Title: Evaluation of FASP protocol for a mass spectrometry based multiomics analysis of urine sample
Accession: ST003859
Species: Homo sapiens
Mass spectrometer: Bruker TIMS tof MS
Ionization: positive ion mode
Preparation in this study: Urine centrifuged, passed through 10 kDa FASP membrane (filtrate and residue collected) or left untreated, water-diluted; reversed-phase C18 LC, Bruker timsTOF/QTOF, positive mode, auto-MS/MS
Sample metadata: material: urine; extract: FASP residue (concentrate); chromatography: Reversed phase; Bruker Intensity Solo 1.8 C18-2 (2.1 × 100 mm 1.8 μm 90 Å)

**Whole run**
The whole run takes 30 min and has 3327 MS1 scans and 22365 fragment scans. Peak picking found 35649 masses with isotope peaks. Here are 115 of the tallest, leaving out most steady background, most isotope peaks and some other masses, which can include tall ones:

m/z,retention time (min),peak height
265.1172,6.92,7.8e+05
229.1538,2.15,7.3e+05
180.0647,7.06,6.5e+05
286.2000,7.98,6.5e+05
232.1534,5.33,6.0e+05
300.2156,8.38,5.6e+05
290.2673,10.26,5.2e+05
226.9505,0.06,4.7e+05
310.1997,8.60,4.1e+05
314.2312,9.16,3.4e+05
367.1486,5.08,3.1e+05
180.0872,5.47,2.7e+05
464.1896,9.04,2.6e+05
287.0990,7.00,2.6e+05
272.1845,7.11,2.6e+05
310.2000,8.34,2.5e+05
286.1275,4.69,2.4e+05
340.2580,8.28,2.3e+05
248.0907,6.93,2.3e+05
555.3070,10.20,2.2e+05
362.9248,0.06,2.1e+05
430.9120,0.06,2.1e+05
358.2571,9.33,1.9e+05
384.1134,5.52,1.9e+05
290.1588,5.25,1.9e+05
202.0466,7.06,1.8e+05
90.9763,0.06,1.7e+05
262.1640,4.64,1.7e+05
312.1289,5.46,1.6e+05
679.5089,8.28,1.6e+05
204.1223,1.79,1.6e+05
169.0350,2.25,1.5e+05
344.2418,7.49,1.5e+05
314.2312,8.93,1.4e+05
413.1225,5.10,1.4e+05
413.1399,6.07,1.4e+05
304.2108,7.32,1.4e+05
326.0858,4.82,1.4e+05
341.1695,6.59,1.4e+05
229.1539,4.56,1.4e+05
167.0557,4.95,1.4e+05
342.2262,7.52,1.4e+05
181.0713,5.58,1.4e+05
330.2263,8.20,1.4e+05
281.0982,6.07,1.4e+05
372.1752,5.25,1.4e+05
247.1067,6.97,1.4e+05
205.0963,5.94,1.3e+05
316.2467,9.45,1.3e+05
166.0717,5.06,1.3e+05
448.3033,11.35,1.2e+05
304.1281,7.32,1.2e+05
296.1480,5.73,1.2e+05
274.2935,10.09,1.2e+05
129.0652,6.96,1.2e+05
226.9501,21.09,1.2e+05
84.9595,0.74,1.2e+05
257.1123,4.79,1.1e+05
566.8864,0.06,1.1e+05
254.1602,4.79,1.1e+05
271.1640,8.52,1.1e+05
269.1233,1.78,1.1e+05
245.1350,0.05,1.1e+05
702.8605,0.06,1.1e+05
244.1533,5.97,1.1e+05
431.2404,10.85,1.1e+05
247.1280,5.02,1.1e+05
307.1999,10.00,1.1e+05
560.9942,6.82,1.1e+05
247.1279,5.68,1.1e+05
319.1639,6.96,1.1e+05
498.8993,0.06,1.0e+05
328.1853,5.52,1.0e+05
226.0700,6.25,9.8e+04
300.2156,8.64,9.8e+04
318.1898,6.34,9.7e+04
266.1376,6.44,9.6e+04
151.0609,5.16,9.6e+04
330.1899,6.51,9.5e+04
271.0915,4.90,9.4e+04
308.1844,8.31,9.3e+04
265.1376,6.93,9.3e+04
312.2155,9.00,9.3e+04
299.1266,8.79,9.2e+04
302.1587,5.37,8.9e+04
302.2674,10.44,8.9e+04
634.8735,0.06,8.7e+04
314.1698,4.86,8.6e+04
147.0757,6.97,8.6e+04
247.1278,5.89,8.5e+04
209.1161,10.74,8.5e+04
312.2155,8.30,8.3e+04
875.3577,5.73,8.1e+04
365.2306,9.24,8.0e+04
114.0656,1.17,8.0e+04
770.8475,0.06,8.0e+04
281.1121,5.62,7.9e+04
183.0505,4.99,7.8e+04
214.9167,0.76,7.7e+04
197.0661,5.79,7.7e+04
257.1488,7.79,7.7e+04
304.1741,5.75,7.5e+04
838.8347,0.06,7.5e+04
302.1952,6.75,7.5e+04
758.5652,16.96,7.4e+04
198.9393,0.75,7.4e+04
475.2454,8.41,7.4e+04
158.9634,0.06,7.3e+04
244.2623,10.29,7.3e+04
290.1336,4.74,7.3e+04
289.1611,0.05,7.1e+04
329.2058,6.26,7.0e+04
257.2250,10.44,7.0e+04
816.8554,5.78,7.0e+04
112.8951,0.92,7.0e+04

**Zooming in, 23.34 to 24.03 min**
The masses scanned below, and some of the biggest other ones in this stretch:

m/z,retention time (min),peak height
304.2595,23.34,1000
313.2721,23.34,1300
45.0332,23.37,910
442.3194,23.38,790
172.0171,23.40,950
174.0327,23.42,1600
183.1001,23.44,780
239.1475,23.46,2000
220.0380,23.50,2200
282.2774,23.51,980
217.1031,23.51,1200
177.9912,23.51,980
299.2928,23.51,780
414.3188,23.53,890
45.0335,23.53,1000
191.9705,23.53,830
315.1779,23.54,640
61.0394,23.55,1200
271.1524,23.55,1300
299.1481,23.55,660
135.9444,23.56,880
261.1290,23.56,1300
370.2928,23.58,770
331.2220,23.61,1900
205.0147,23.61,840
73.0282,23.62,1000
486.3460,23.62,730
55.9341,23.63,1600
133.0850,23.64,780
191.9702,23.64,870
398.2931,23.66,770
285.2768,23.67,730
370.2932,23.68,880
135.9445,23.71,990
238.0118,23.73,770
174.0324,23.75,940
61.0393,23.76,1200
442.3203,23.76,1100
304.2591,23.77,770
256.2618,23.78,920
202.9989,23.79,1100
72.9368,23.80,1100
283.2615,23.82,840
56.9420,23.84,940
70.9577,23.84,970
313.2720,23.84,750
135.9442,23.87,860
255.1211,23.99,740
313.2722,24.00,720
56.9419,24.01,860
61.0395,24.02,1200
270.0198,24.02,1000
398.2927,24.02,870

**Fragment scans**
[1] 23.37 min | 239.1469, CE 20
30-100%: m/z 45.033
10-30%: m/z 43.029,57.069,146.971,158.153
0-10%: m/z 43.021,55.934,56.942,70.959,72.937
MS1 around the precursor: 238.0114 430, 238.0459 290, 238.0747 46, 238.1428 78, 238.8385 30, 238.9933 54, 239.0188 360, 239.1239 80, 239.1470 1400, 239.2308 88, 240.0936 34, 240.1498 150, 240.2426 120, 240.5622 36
Likely formula C10H22O6 ([M+H]+, ion C10H23O6+). This scan alone may not settle the call. Estimated probability 0.92.
Peaks:
  45.033 C2H5O+
  57.069 C4H9+
Structure candidates for C10H22O6 [M+H]+, most likely first:
  pentaethylene glycol, OCCOCCOCCOCCOCCO: 0.27
  not listed: 0.73

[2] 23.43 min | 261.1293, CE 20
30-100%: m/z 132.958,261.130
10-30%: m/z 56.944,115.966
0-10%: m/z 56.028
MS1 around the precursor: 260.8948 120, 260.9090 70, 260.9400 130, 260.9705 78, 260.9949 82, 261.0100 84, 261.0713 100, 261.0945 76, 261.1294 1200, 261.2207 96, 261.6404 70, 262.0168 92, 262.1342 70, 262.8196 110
The ion is C10H22NaO6+. This ion alone may not settle the call.

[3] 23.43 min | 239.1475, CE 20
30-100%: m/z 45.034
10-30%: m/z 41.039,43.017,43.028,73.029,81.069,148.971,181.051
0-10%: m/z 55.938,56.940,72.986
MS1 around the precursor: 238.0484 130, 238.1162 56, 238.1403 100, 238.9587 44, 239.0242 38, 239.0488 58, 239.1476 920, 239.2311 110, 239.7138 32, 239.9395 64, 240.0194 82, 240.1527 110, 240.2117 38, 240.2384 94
Likely formula C10H22O6 ([M+H]+, ion C10H23O6+). This scan alone may not settle the call. Estimated probability 0.92.
Peaks:
  41.039 C3H5+
  43.017 C2H3O+
  45.034 C2H5O+
  73.029 C3H5O2+
  81.069 C6H9+
Structure candidates for C10H22O6 [M+H]+, most likely first:
  pentaethylene glycol, OCCOCCOCCOCCOCCO: 0.46
  not listed: 0.54

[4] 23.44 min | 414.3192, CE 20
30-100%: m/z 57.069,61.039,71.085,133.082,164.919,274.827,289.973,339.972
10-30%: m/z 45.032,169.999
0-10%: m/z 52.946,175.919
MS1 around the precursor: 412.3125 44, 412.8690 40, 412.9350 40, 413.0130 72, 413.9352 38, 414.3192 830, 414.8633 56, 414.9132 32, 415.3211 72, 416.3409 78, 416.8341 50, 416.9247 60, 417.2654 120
Tentative composition C23H44NO5+. This ion alone may not settle the call. Much of the strong signal is not assigned to this ion.

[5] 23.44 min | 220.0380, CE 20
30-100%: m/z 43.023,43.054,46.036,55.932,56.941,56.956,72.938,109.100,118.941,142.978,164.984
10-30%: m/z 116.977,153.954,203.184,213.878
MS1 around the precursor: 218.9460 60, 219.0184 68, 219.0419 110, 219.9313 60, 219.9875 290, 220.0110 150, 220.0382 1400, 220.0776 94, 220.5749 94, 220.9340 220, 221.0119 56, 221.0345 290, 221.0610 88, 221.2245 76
Likely inorganic or metal-containing ion. Estimated probability 0.65.

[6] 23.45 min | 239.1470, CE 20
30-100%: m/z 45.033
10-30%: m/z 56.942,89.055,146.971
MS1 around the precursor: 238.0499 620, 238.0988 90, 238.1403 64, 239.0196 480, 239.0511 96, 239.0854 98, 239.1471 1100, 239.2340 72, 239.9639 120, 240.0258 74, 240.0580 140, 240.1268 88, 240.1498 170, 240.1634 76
Likely formula C10H22O6 ([M+H]+, ion C10H23O6+). This scan alone may not settle the call. Estimated probability 0.92.
Peaks:
  45.033 C2H5O+
Structure candidates for C10H22O6 [M+H]+, most likely first:
  pentaethylene glycol, OCCOCCOCCOCCOCCO: 0.46
  not listed: 0.54

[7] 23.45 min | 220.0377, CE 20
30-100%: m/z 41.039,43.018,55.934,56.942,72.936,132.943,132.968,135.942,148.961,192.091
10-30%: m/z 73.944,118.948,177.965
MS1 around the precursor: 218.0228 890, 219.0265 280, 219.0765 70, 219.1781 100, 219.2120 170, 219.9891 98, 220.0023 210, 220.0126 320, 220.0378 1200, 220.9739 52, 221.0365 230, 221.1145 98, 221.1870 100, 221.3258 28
Likely inorganic or metal-containing ion. Estimated probability 0.65.

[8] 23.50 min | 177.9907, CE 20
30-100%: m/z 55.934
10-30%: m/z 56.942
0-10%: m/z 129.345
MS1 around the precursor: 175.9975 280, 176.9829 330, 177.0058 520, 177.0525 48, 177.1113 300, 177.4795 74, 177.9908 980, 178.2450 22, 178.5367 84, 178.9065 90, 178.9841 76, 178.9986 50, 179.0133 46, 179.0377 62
Likely inorganic or metal-containing ion. This scan alone may not settle the call. Estimated probability 0.78.

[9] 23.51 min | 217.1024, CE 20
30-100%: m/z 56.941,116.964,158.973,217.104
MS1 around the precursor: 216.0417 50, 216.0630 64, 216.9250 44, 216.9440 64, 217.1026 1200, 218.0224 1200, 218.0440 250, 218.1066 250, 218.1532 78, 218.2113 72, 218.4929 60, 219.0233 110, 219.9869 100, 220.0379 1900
Likely inorganic or metal-containing ion. This scan alone may not settle the call. Estimated probability 0.78.

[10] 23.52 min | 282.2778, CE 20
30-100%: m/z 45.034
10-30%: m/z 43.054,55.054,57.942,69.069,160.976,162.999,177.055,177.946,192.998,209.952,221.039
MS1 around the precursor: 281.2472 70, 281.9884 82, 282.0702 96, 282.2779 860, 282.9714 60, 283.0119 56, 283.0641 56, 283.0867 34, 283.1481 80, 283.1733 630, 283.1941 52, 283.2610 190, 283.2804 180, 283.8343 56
The ion is C18H36NO+. Estimated probability 0.91.
Peaks:
  43.054 C3H7+
  45.034 C2H5O+
  55.054 C4H7+
  69.069 C5H9+

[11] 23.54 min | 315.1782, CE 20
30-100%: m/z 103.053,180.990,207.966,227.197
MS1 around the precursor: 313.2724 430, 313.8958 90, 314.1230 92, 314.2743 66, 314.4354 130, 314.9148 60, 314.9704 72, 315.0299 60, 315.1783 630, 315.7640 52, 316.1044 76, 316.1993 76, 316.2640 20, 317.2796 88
Tentative composition C16H27O6+. May be an in-source fragment. Much of the strong signal is not assigned to this ion.

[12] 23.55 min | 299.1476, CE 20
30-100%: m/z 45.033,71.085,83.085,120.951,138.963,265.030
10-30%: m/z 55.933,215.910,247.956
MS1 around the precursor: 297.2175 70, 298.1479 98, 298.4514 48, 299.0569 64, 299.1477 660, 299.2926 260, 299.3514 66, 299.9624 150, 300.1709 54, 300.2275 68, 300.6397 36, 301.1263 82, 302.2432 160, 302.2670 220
Fragments with one fitting formula: 83.085 C6H11+, 71.085 C5H11+, 45.033 C2H5O+.

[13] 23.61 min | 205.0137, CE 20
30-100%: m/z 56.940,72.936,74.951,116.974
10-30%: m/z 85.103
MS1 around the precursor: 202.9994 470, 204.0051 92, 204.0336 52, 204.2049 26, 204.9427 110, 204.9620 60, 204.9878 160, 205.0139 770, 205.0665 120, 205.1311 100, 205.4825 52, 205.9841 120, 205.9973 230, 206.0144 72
Likely inorganic or metal-containing ion. Estimated probability 0.65.

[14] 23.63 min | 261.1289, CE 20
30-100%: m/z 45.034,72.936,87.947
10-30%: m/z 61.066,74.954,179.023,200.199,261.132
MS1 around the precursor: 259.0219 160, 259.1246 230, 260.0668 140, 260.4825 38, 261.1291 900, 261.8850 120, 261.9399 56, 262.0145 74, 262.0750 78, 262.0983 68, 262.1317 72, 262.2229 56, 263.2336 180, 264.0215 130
The ion is C10H22NaO6+. This ion alone may not settle the call.

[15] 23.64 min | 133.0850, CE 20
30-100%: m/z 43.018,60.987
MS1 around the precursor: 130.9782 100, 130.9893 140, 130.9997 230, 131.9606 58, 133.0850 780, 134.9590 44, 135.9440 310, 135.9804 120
The ion is C6H13O3+. This scan alone may not settle the call. Estimated probability 0.94.
Peaks:
  43.018 C2H3O+ (loss of C4H10O2)
Structure candidates for C6H12O3 [M+H]+, most likely first:
  2-Ethoxyethyl acetate, CCOCCOC(C)=O: 0.05
  Paraldehyde, CC1OC(C)OC(C)O1: 0.05
  4-methoxy-2-methyloxolan-3-ol, COC1COC(C)C1O: 0.04
  CCOC(=O)CC(C)O: 0.03
  not listed: 0.83

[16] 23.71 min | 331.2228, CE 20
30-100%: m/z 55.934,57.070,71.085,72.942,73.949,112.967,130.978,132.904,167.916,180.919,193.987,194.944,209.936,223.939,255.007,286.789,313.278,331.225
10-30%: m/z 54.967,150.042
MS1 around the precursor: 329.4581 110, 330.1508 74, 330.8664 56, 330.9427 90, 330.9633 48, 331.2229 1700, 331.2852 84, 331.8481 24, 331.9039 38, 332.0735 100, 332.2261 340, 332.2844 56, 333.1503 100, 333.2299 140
Fragments with one fitting formula: 71.085 C5H11+, 57.070 C4H9+.

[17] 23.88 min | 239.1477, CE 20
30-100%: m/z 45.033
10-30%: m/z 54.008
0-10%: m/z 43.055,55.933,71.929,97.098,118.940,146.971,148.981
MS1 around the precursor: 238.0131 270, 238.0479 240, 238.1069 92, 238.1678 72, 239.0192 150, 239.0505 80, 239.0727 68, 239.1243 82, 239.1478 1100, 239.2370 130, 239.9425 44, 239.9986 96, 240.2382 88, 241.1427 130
Likely formula C10H22O6 ([M+H]+, ion C10H23O6+). This scan alone may not settle the call. Estimated probability 0.92.
Peaks:
  43.055 C3H7+
  45.033 C2H5O+
Structure candidates for C10H22O6 [M+H]+, most likely first:
  pentaethylene glycol, OCCOCCOCCOCCOCCO: 0.46
  not listed: 0.54

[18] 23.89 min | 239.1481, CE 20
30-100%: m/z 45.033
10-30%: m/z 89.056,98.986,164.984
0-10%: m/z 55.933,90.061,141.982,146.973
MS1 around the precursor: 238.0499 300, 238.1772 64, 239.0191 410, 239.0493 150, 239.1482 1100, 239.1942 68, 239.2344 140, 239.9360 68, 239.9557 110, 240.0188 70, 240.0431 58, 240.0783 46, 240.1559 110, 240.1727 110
Likely formula C10H22O6 ([M+H]+, ion C10H23O6+). This scan alone may not settle the call. Estimated probability 0.92.
Peaks:
  45.033 C2H5O+
Structure candidates for C10H22O6 [M+H]+, most likely first:
  pentaethylene glycol, OCCOCCOCCOCCOCCO: 0.46
  not listed: 0.54

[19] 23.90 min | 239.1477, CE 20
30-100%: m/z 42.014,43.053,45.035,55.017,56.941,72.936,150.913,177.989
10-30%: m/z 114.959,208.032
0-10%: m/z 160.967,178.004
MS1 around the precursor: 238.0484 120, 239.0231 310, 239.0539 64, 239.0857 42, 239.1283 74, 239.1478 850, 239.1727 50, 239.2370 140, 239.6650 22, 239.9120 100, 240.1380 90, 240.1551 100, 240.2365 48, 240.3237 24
The ion is C10H23O6+. This scan alone may not settle the call. Much of the strong signal is not assigned to this ion.

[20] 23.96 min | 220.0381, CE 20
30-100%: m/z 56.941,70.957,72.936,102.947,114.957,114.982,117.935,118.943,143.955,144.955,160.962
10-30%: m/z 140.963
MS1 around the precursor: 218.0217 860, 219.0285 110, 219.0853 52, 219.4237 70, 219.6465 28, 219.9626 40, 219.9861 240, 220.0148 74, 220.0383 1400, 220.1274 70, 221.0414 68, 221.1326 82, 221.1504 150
Likely inorganic or metal-containing ion. Estimated probability 0.65.

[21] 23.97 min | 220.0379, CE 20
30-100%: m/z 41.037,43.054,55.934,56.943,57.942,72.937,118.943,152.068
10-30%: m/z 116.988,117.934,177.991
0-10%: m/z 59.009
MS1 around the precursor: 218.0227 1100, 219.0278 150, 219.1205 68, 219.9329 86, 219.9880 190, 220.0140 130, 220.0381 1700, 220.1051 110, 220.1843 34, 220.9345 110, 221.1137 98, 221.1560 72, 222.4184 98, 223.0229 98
Likely inorganic or metal-containing ion. Estimated probability 0.80.

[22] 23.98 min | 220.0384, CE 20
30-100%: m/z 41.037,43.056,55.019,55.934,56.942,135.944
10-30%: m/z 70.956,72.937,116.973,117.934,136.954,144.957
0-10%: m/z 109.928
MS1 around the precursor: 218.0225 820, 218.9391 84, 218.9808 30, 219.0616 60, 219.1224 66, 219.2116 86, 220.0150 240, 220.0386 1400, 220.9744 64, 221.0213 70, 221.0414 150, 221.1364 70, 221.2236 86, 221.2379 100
Likely inorganic or metal-containing ion. Estimated probability 0.65.

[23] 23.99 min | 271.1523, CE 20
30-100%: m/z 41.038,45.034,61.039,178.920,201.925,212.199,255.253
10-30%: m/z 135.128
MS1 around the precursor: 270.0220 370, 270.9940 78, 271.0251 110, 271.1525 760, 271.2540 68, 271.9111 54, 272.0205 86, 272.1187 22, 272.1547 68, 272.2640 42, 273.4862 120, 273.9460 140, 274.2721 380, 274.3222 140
Fragments with one fitting formula: 45.034 C2H5O+, 41.038 C3H5+.

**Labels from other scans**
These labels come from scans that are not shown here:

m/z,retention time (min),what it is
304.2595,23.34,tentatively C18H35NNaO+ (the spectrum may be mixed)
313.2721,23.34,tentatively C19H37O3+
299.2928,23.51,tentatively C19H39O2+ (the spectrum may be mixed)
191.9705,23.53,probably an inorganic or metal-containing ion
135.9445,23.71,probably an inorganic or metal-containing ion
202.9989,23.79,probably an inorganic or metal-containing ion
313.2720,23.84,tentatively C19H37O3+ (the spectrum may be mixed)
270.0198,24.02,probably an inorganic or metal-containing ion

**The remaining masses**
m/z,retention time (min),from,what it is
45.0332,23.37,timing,probably an in-source fragment of the molecule that gives 239.1475 (C10H22O6)
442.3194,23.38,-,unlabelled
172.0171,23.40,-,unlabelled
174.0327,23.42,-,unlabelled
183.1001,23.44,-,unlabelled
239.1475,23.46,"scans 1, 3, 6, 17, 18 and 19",probably C10H22O6 [M+H]+
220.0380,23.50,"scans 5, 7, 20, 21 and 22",probably an inorganic or metal-containing ion
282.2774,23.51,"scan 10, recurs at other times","C18H36NO+ (perhaps background, or a peak's tail)"
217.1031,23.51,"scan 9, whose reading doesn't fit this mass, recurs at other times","unlabelled (perhaps background, or a peak's tail)"
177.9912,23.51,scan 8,probably an inorganic or metal-containing ion
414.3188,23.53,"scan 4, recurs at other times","tentatively C23H44NO5+ (the spectrum may be mixed) (perhaps background, or a peak's tail)"
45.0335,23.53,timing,probably an in-source fragment of the molecule that gives 239.1475 (C10H22O6)
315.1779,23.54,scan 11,tentatively C16H27O6+ (the spectrum may be mixed)
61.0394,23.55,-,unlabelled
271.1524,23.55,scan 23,unlabelled
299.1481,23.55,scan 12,unlabelled
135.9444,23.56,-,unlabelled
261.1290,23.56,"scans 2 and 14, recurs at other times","probably C10H22NaO6+ (perhaps background, or a peak's tail)"
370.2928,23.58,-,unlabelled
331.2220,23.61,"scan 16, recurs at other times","unlabelled (perhaps background, or a peak's tail)"
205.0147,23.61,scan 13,probably an inorganic or metal-containing ion
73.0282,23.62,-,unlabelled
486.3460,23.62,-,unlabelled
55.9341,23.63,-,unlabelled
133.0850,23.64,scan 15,probably C6H13O3+
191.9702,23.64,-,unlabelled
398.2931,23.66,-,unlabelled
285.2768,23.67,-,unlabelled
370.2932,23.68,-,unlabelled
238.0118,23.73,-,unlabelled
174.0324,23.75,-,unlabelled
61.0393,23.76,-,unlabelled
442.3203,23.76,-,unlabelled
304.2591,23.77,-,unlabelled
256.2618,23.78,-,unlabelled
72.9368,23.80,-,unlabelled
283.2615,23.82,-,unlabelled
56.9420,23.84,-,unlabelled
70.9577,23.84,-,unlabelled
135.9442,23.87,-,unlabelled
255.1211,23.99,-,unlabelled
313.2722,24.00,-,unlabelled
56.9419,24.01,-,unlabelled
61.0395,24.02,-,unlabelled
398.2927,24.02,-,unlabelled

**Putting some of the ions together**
- At 23.46 min, 3 masses probably come from one molecule, C10H22O6: 239.1475 [M+H]+, 45.0332 fragment and 45.0335 fragment.